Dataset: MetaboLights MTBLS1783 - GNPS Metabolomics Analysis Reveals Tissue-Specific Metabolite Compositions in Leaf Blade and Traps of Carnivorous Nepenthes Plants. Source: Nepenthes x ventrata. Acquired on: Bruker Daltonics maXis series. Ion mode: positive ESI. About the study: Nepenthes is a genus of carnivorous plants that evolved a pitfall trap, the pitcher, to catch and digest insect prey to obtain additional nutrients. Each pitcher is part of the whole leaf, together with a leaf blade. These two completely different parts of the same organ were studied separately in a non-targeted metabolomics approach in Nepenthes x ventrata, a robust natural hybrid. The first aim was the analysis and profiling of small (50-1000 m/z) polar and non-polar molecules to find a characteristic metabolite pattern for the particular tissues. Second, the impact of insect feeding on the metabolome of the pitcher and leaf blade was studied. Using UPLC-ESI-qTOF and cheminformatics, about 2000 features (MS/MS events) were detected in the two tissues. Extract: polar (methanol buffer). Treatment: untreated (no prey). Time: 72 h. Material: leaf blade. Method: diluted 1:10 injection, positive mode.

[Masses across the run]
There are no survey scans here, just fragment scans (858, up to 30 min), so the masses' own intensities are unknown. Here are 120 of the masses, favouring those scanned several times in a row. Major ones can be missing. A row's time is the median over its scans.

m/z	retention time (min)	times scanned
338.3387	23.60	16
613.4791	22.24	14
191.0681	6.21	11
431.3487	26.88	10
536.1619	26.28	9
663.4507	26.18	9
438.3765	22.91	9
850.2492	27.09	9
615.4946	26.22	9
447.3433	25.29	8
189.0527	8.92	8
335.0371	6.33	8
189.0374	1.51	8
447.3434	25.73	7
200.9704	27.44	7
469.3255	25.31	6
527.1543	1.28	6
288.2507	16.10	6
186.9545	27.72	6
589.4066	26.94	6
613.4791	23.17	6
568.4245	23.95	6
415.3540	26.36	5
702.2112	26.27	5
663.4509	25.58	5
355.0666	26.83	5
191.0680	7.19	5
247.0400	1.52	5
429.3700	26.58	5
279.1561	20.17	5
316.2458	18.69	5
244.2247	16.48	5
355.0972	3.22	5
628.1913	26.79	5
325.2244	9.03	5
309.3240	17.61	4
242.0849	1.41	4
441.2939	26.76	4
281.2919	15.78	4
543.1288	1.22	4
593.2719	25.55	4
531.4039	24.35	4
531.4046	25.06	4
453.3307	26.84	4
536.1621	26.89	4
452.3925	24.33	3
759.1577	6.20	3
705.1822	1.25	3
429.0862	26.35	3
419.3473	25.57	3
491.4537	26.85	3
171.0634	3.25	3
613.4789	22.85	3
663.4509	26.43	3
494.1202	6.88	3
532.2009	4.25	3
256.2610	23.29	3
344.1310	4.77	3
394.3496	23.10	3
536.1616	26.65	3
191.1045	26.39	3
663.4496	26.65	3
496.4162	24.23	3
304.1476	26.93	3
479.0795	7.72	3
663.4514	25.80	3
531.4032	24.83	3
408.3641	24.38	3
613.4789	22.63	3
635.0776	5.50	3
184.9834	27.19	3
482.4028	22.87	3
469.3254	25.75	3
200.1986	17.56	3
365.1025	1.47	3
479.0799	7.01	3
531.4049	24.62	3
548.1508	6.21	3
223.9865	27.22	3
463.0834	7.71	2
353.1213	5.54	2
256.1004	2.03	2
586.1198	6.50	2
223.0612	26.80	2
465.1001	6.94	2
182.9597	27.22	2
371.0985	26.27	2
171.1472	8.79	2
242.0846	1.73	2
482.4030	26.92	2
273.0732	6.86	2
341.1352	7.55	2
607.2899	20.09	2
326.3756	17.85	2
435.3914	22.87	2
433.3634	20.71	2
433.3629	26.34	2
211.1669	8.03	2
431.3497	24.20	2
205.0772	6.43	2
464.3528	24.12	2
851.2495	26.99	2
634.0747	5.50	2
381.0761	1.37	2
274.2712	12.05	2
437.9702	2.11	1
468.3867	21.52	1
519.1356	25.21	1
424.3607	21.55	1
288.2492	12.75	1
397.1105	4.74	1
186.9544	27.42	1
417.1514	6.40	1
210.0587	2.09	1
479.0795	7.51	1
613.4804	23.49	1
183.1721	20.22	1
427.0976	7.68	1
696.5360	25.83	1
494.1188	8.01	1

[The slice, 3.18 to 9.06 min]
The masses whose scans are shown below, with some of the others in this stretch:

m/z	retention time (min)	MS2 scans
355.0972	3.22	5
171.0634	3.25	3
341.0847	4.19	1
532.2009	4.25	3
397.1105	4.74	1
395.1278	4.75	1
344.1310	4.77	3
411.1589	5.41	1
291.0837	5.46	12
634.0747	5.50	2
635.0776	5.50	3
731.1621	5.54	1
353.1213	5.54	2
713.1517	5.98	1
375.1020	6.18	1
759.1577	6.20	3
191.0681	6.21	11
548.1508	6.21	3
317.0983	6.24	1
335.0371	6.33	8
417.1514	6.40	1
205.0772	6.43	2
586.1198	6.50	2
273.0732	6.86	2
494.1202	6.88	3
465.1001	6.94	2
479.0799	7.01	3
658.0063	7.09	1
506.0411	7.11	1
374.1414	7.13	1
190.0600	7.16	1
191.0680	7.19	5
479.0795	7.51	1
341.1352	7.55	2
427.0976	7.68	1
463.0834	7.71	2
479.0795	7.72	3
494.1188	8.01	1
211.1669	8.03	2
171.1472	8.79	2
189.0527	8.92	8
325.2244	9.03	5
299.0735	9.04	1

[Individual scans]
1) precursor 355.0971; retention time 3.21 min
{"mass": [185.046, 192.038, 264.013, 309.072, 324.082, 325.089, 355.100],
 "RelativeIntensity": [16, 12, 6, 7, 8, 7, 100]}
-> Likely formula C14H20O9 ([M+Na]+, ion C14H20NaO9+).

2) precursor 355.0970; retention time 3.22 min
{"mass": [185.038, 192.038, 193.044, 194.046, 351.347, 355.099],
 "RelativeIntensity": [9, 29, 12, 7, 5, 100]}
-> The ion is C14H20NaO9+. This scan alone may not settle the call.

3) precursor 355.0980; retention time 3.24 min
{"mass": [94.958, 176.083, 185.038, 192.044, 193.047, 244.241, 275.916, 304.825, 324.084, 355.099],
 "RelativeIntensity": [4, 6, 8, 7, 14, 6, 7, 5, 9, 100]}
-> Likely formula C14H20O9 ([M+Na]+, ion C14H20NaO9+).

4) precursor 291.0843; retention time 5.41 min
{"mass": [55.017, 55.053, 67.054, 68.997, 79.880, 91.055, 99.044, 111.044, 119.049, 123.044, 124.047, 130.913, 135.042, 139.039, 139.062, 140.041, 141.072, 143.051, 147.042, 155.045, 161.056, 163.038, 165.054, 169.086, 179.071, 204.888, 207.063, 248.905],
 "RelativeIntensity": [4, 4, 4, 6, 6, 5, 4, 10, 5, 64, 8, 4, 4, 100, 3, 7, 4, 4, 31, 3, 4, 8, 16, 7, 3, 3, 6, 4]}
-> Likely epicatechin, Oc1cc(O)c2c(c1)OC(c1ccc(O)c(O)c1)C(O)C2 or a close isomer (C15H14O6, [M+H]+). Class: Flavonoids.
Peak assignments:
207.063 C11H11O4+ (C4H4O2 lost)
165.054 C9H9O3+ (C6H6O3 lost)
163.038 C9H7O3+ (C6H8O3 lost)
139.039 C7H7O3+ (C8H8O3 lost)
123.044 C7H7O2+ (C8H8O4 lost)
119.049 C8H7O+ (C7H8O5 lost)
111.044 C6H7O2+ (C9H8O4 lost)
68.997 C3HO2+
Possible structures for C15H14O6 [M+H]+ (probability):
epicatechin, Oc1cc(O)c2c(c1)OC(c1ccc(O)c(O)c1)C(O)C2 (0.40)
none of these (0.60)

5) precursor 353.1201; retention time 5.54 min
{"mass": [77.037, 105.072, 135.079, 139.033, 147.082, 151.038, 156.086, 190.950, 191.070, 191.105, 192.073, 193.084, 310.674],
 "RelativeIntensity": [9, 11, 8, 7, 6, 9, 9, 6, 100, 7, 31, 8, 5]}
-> Likely formula C17H20O8 ([M+H]+, ion C17H21O8+). This scan alone may not settle the call.
Peak assignments:
191.105 C12H15O2+ (C5H6O6 lost)
191.070 C11H11O3+ (C6H10O5 lost)
151.038 C8H7O3+
135.079 C9H11O+

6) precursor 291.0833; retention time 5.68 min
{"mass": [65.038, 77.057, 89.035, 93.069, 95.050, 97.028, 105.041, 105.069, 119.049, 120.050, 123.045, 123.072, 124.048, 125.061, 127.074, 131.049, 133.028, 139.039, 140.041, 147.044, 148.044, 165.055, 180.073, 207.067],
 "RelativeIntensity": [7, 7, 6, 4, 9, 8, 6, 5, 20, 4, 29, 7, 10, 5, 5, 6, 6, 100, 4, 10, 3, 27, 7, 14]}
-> Likely epicatechin, Oc1cc(O)c2c(c1)OC(c1ccc(O)c(O)c1)C(O)C2 or a close isomer (C15H14O6, [M+H]+).
Peak assignments:
165.055 C9H9O3+ (C6H6O3 lost)
147.044 C9H7O2+ (C6H8O4 lost)
139.039 C7H7O3+ (C8H8O3 lost)
133.028 C8H5O2+ (C7H10O4 lost)
131.049 C9H7O+ (C6H8O5 lost)
127.074 C7H11O2+ (C8H4O4 lost)
123.045 C7H7O2+ (C8H8O4 lost)
119.049 C8H7O+ (C7H8O5 lost)
105.069 C8H9+ (C7H6O6 lost)
97.028 C5H5O2+ (C10H10O4 lost)
95.050 C6H7O+ (C9H8O5 lost)
93.069 C7H9+ (C8H6O6 lost)
65.038 C5H5+
Possible structures for C15H14O6 [M+H]+ (probability):
epicatechin, Oc1cc(O)c2c(c1)OC(c1ccc(O)c(O)c1)C(O)C2 (0.40)
none of these (0.60)

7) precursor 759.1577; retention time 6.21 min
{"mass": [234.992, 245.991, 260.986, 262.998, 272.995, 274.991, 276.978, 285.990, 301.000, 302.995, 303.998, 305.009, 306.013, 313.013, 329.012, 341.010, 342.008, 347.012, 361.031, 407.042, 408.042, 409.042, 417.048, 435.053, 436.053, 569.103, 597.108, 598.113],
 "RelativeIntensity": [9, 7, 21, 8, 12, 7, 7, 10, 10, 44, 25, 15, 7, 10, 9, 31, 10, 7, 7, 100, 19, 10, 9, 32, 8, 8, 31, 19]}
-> Precursor loses C6H10O5 to 597.108, C12H20O10 to 435.053. Formula: undetermined. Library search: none.

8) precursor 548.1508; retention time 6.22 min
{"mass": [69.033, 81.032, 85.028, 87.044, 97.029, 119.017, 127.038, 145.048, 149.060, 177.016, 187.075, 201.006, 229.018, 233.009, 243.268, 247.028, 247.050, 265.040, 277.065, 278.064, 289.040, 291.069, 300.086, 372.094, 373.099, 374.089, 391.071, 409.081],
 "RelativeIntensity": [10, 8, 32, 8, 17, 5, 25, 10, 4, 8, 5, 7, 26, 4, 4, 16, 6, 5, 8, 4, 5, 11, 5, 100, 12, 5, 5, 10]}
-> By mass alone: 87.044 C4H7O2+, 85.028 C4H5O2+. Ranked ion formulas (unconfirmed): C27H27NNaO10+, score 0.10. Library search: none.

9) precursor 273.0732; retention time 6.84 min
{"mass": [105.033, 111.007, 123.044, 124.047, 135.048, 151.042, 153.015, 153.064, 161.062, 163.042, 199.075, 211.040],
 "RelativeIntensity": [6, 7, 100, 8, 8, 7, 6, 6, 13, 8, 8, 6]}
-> Likely formula C15H12O5 ([M+H]+, ion C15H13O5+).
Peak assignments:
211.040 C13H7O3+ (C2H6O2 lost)
199.075 C13H11O2+ (C2H2O3 lost)
123.044 C7H7O2+ (C8H6O3 lost)
111.007 C5H3O3+ (C10H10O2 lost)
105.033 C7H5O+ (C8H8O4 lost)

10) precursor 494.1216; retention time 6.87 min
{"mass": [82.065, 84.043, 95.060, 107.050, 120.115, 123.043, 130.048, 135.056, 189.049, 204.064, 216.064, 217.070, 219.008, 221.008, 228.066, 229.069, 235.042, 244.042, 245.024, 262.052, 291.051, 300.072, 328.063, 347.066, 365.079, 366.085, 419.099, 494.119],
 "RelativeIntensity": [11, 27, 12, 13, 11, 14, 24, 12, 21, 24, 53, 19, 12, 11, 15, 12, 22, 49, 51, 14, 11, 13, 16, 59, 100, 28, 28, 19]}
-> Ion formula probably C21H24N3O9S+.
Peak assignments:
494.119 C21H24N3O9S+ (precursor)
365.079 C16H17N2O6S+ (C5H7NO3 lost)
347.066 C19H11N2O5+
328.063 C17H14NO4S+ (C4H10N2O5 lost)
300.072 C12H14NO8+ (C9H10N2OS lost)
262.052 C13H12NO3S+
235.042 C12H11O3S+
228.066 C13H10NO3+
217.070 C9H13O6+
204.064 C11H10NO3+
189.049 C6H9N2O5+
135.056 C7H7N2O+
123.043 C7H7O2+
107.050 C7H7O+
95.060 C5H7N2+
84.043 C4H6NO+
82.065 C5H8N+
Possible structures for C21H23N3O9S [M+H]+ (probability):
CC1=C(SCC(NC(=O)CCC(N)C(=O)O)C(=O)NCC(=O)O)C(=O)c2c(O)cccc2C1=O (0.12)
none of these (0.88)

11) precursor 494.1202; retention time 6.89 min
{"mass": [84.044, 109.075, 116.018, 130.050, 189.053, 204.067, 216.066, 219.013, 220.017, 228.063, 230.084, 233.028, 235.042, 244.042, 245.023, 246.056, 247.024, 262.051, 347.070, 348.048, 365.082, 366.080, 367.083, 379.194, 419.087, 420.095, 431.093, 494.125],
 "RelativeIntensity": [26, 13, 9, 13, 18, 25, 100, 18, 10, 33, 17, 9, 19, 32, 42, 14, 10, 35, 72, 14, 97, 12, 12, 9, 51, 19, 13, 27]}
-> Likely formula C21H23N3O9S ([M+H]+, ion C21H24N3O9S+). Class: Carboxylic acids and derivatives.
Peak assignments:
494.125 C21H24N3O9S+ (precursor)
431.093 C20H19N2O7S+ (CH5NO2 lost)
420.095 C19H20N2O7S+•
419.087 C19H19N2O7S+ (C2H5NO2 lost)
347.070 C16H15N2O5S+ (C5H9NO4 lost)
235.042 C12H11O3S+
230.084 C10H16NO3S+
220.017 C9H6N3O2S+
219.013 C7H7O8+
204.067 C11H10NO3+
130.050 C5H8NO3+
109.075 C6H9N2+
84.044 C4H6NO+
Possible structures for C21H23N3O9S [M+H]+ (probability):
CC1=C(SCC(NC(=O)CCC(N)C(=O)O)C(=O)NCC(=O)O)C(=O)c2c(O)cccc2C1=O (0.50)
none of these (0.50)

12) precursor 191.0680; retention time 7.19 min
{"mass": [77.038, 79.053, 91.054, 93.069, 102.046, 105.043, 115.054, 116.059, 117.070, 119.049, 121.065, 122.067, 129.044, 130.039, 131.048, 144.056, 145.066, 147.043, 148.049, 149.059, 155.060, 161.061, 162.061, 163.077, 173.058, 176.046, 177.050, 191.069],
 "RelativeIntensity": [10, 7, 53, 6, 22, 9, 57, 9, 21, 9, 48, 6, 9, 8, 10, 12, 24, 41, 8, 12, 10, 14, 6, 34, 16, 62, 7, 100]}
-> The ion is C11H11O3+.
Peak assignments:
191.069 C11H11O3+ (precursor)
176.046 C10H8O3+•
173.058 C11H9O2+ (H2O lost)
149.059 C9H9O2+ (C2H2O lost)
147.043 C9H7O2+ (C2H4O lost)
145.066 C10H9O+ (CH2O2 lost)
144.056 C10H8O+•
131.048 C9H7O+ (C2H4O2 lost)
121.065 C8H9O+ (C3H2O2 lost)
119.049 C8H7O+ (C3H4O2 lost)
117.070 C9H9+ (C2H2O3 lost)
115.054 C9H7+ (C2H4O3 lost)
102.046 C8H6+•
93.069 C7H9+ (C4H2O3 lost)
91.054 C7H7+ (C4H4O3 lost)
79.053 C6H7+ (C5H4O3 lost)
77.038 C6H5+ (C5H6O3 lost)

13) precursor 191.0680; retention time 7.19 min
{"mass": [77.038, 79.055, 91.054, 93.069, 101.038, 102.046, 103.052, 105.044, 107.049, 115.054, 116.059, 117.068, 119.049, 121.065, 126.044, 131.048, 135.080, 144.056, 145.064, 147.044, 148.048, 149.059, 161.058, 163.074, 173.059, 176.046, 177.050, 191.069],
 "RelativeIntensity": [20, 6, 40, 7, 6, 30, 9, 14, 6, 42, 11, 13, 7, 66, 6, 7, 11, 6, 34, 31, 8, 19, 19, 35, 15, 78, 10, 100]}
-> Likely formula C11H10O3 ([M+H]+, ion C11H11O3+).
Peak assignments:
191.069 C11H11O3+ (precursor)
176.046 C10H8O3+•
173.059 C11H9O2+ (H2O lost)
163.074 C10H11O2+ (CO lost)
161.058 C10H9O2+ (CH2O lost)
149.059 C9H9O2+ (C2H2O lost)
147.044 C9H7O2+ (C2H4O lost)
145.064 C10H9O+ (CH2O2 lost)
135.080 C9H11O+ (C2O2 lost)
131.048 C9H7O+ (C2H4O2 lost)
121.065 C8H9O+ (C3H2O2 lost)
119.049 C8H7O+ (C3H4O2 lost)
117.068 C9H9+ (C2H2O3 lost)
115.054 C9H7+ (C2H4O3 lost)
107.049 C7H7O+ (C4H4O2 lost)
102.046 C8H6+•
101.038 C8H5+ (C3H6O3 lost)
93.069 C7H9+ (C4H2O3 lost)
91.054 C7H7+ (C4H4O3 lost)
79.055 C6H7+ (C5H4O3 lost)
77.038 C6H5+ (C5H6O3 lost)

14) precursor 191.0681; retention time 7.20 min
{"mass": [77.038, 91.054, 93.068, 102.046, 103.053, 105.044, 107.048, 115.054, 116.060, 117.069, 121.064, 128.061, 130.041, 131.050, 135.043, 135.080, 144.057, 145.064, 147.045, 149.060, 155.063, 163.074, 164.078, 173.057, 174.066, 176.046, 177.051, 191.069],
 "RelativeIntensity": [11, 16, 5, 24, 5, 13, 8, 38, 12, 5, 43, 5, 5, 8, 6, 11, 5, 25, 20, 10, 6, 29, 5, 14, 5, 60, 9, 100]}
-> The ion is C11H11O3+.
Peak assignments:
191.069 C11H11O3+ (precursor)
176.046 C10H8O3+•
163.074 C10H11O2+ (CO lost)
149.060 C9H9O2+ (C2H2O lost)
147.045 C9H7O2+ (C2H4O lost)
145.064 C10H9O+ (CH2O2 lost)
135.080 C9H11O+ (C2O2 lost)
135.043 C8H7O2+ (C3H4O lost)
131.050 C9H7O+ (C2H4O2 lost)
121.064 C8H9O+ (C3H2O2 lost)
117.069 C9H9+ (C2H2O3 lost)
115.054 C9H7+ (C2H4O3 lost)
107.048 C7H7O+ (C4H4O2 lost)
103.053 C8H7+ (C3H4O3 lost)
102.046 C8H6+•
91.054 C7H7+ (C4H4O3 lost)
77.038 C6H5+ (C5H6O3 lost)

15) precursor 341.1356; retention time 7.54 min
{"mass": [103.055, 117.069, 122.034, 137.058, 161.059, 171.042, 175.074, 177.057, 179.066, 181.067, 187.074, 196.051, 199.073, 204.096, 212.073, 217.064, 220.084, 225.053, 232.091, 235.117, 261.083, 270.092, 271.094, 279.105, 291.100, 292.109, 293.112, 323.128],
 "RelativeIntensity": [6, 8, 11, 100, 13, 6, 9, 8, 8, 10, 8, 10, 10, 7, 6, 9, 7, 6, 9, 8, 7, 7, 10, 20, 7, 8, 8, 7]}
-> By mass alone: 117.069 C9H9+, 103.055 C8H7+. Formula: undetermined. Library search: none.

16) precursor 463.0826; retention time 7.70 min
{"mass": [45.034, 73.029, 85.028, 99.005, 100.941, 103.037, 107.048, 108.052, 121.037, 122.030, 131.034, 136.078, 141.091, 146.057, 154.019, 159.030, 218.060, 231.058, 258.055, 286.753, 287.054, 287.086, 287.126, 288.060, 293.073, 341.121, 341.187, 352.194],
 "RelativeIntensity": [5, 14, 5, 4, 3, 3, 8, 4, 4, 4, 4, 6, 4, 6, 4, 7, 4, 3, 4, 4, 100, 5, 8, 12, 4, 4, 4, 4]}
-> Ion formula probably C21H19O12+. Class: Flavonoids.
Peak assignments:
287.054 C15H11O6+ (C6H8O6 lost)
107.048 C7H7O+
85.028 C4H5O2+
73.029 C3H5O2+
45.034 C2H5O+
Possible structures for C21H18O12 [M+H]+ (probability):
Scutellarein-7-glucuronide, O=C(O)C1OC(Oc2cc3oc(-c4ccc(O)cc4)cc(=O)c3c(O)c2O)C(O)C(O)C1O (0.21)
none of these (0.79)

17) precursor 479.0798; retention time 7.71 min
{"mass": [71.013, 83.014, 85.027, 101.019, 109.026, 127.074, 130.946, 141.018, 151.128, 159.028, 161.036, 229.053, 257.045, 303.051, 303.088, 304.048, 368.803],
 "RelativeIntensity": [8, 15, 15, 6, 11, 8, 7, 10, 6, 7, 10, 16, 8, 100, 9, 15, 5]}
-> Likely Quercetin-3-O-glucuronide, O=C(O)C1OC(Oc2c(-c3ccc(O)c(O)c3)oc3cc(O)cc(O)c3c2=O)C(O)C(O)C1O or a close isomer (C21H18O13, [M+H]+).
Peak assignments:
303.088 C16H15O6+ (C5H4O7 lost)
303.051 C15H11O7+ (C6H8O6 lost)
257.045 C14H9O5+
159.028 C6H7O5+
141.018 C6H5O4+
85.027 C4H5O2+
83.014 C4H3O2+
71.013 C3H3O2+
Possible structures for C21H18O13 [M+H]+ (probability):
Quercetin-3-O-glucuronide, O=C(O)C1OC(Oc2c(-c3ccc(O)c(O)c3)oc3cc(O)cc(O)c3c2=O)C(O)C(O)C1O (0.39)
none of these (0.61)

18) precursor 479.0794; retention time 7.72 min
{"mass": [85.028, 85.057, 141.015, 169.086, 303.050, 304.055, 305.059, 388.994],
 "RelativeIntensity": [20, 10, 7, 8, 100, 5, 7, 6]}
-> Likely Quercetin-3-O-glucuronide, O=C(O)C1OC(Oc2c(-c3ccc(O)c(O)c3)oc3cc(O)cc(O)c3c2=O)C(O)C(O)C1O or a close isomer (C21H18O13, [M+H]+).
Peak assignments:
303.050 C15H11O7+ (C6H8O6 lost)
169.086 C9H13O3+
85.028 C4H5O2+
Possible structures for C21H18O13 [M+H]+ (probability):
Quercetin-3-O-glucuronide, O=C(O)C1OC(Oc2c(-c3ccc(O)c(O)c3)oc3cc(O)cc(O)c3c2=O)C(O)C(O)C1O (0.41)
none of these (0.59)

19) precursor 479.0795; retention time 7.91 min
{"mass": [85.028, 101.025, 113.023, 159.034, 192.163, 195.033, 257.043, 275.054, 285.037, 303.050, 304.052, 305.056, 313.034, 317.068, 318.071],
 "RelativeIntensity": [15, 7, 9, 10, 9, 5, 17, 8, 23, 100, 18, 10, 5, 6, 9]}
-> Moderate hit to Quercetin-3-O-glucuronide, O=C(O)C1OC(Oc2c(-c3ccc(O)c(O)c3)oc3cc(O)cc(O)c3c2=O)C(O)C(O)C1O; C21H18O13 as [M+H]+. The formula is firmer than the structure.
Peak assignments:
303.050 C15H11O7+ (C6H8O6 lost)
285.037 C15H9O6+ (C6H10O7 lost)
257.043 C14H9O5+
113.023 C5H5O3+
85.028 C4H5O2+

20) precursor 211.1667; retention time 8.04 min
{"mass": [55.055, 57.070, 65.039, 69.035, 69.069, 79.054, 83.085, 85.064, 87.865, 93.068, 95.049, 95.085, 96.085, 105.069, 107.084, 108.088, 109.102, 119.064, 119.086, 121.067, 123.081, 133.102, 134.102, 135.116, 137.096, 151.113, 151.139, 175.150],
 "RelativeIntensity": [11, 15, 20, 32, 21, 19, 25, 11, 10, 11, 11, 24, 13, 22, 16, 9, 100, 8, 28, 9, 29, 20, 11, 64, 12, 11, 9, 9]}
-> Likely formula C13H22O2 ([M+H]+, ion C13H23O2+).
Peak assignments:
137.096 C9H13O+ (C4H10O lost)
135.116 C10H15+ (C3H8O2 lost)
133.102 C10H13+
123.081 C8H11O+ (C5H12O lost)
109.102 C8H13+ (C5H10O2 lost)
107.084 C8H11+ (C5H12O2 lost)
105.069 C8H9+
95.085 C7H11+ (C6H12O2 lost)
95.049 C6H7O+ (C7H16O lost)
85.064 C5H9O+ (C8H14O lost)
83.085 C6H11+ (C7H12O2 lost)
79.054 C6H7+ (C7H16O2 lost)
69.069 C5H9+ (C8H14O2 lost)
65.039 C5H5+ (C8H18O2 lost)
57.070 C4H9+ (C9H14O2 lost)

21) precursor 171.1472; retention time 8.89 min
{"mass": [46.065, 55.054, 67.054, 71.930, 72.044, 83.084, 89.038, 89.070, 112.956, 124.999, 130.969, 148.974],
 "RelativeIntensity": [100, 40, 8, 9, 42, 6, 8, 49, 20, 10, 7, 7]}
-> Likely formula C9H18N2O ([M+H]+, ion C9H19N2O+). Class: Organic carbonic acids and derivatives.
Peak assignments:
89.070 C3H9N2O+ (C6H10 lost)
89.038 C7H5+
83.084 C6H11+ (C3H8N2O lost)
72.044 C3H6NO+ (C6H13N lost)
67.054 C5H7+ (C4H12N2O lost)
55.054 C4H7+ (C5H12N2O lost)
46.065 C2H8N+ (C7H11NO lost)
Possible structures for C9H18N2O [M+H]+ (probability):
3-Cyclohexyl-1,1-dimethylurea, CN(C)C(=O)NC1CCCCC1 (0.38)
none of these (0.62)

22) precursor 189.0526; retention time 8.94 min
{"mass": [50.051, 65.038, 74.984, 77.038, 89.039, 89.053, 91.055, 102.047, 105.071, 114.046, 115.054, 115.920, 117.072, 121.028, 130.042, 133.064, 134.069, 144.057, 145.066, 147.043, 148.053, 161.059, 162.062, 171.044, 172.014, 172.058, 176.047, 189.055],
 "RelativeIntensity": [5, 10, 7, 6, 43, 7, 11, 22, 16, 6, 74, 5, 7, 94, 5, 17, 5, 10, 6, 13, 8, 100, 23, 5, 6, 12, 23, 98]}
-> The ion is C11H9O3+. Class: Naphthalenes.
Peak assignments:
189.055 C11H9O3+ (precursor)
176.047 C10H8O3+•
171.044 C11H7O2+ (H2O lost)
161.059 C10H9O2+ (CO lost)
147.043 C9H7O2+ (C2H2O lost)
145.066 C10H9O+ (CO2 lost)
133.064 C9H9O+ (C2O2 lost)
121.028 C7H5O2+ (C4H4O lost)
115.054 C9H7+ (C2H2O3 lost)
105.071 C8H9+ (C3O3 lost)
102.047 C8H6+•
89.039 C7H5+ (C4H4O3 lost)
77.038 C6H5+ (C5H4O3 lost)
65.038 C5H5+ (C6H4O3 lost)

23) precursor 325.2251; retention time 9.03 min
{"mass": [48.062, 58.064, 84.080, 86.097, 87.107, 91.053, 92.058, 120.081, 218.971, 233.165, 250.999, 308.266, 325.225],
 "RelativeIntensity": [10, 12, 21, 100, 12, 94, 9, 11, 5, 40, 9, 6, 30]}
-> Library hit: Denatonium; C21H29N2O; [M]+; CC[N+](CC)(CC(=O)Nc1c(C)cccc1C)Cc1ccccc1.
Peak assignments:
325.225 C21H29N2O+ (precursor)
233.165 C14H21N2O+ (C7H8 lost)
91.053 C7H7+ benzyl/tropylium
86.097 C5H12N+
84.080 C5H10N+
58.064 C3H8N+

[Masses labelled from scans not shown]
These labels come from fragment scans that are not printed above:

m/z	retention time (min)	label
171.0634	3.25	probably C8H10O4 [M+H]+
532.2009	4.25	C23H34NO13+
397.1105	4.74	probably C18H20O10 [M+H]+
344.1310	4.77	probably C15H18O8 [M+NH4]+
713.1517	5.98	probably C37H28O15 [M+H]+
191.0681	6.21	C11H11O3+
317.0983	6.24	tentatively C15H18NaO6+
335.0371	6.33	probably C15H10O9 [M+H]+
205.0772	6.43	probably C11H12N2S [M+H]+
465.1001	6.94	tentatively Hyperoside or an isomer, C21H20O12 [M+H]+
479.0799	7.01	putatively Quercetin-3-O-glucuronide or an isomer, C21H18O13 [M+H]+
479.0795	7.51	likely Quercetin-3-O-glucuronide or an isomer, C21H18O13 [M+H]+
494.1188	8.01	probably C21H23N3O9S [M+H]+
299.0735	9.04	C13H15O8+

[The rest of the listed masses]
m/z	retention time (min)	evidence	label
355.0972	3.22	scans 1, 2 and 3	probably C14H20O9 [M+Na]+
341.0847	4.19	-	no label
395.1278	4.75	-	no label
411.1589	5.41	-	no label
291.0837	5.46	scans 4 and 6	likely epicatechin or an isomer, C15H14O6 [M+H]+
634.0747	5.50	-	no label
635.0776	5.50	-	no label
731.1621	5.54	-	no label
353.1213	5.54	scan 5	probably C17H20O8 [M+H]+
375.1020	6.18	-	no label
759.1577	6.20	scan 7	no label
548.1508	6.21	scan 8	no label
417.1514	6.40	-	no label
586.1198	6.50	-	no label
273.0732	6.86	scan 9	probably C15H12O5 [M+H]+
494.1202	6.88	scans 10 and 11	probably C21H23N3O9S [M+H]+
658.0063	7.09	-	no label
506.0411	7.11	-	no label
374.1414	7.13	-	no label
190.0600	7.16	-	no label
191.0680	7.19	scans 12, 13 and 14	probably C11H10O3 [M+H]+
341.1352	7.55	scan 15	no label
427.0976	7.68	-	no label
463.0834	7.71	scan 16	tentatively C21H19O12+
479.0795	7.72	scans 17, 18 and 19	likely Quercetin-3-O-glucuronide or an isomer, C21H18O13 [M+H]+
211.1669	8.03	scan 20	probably C13H22O2 [M+H]+
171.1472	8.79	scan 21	probably C9H18N2O [M+H]+
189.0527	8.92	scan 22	C11H9O3+
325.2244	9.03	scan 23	putatively Denatonium, C21H29N2O [M]+, usually a lab contaminant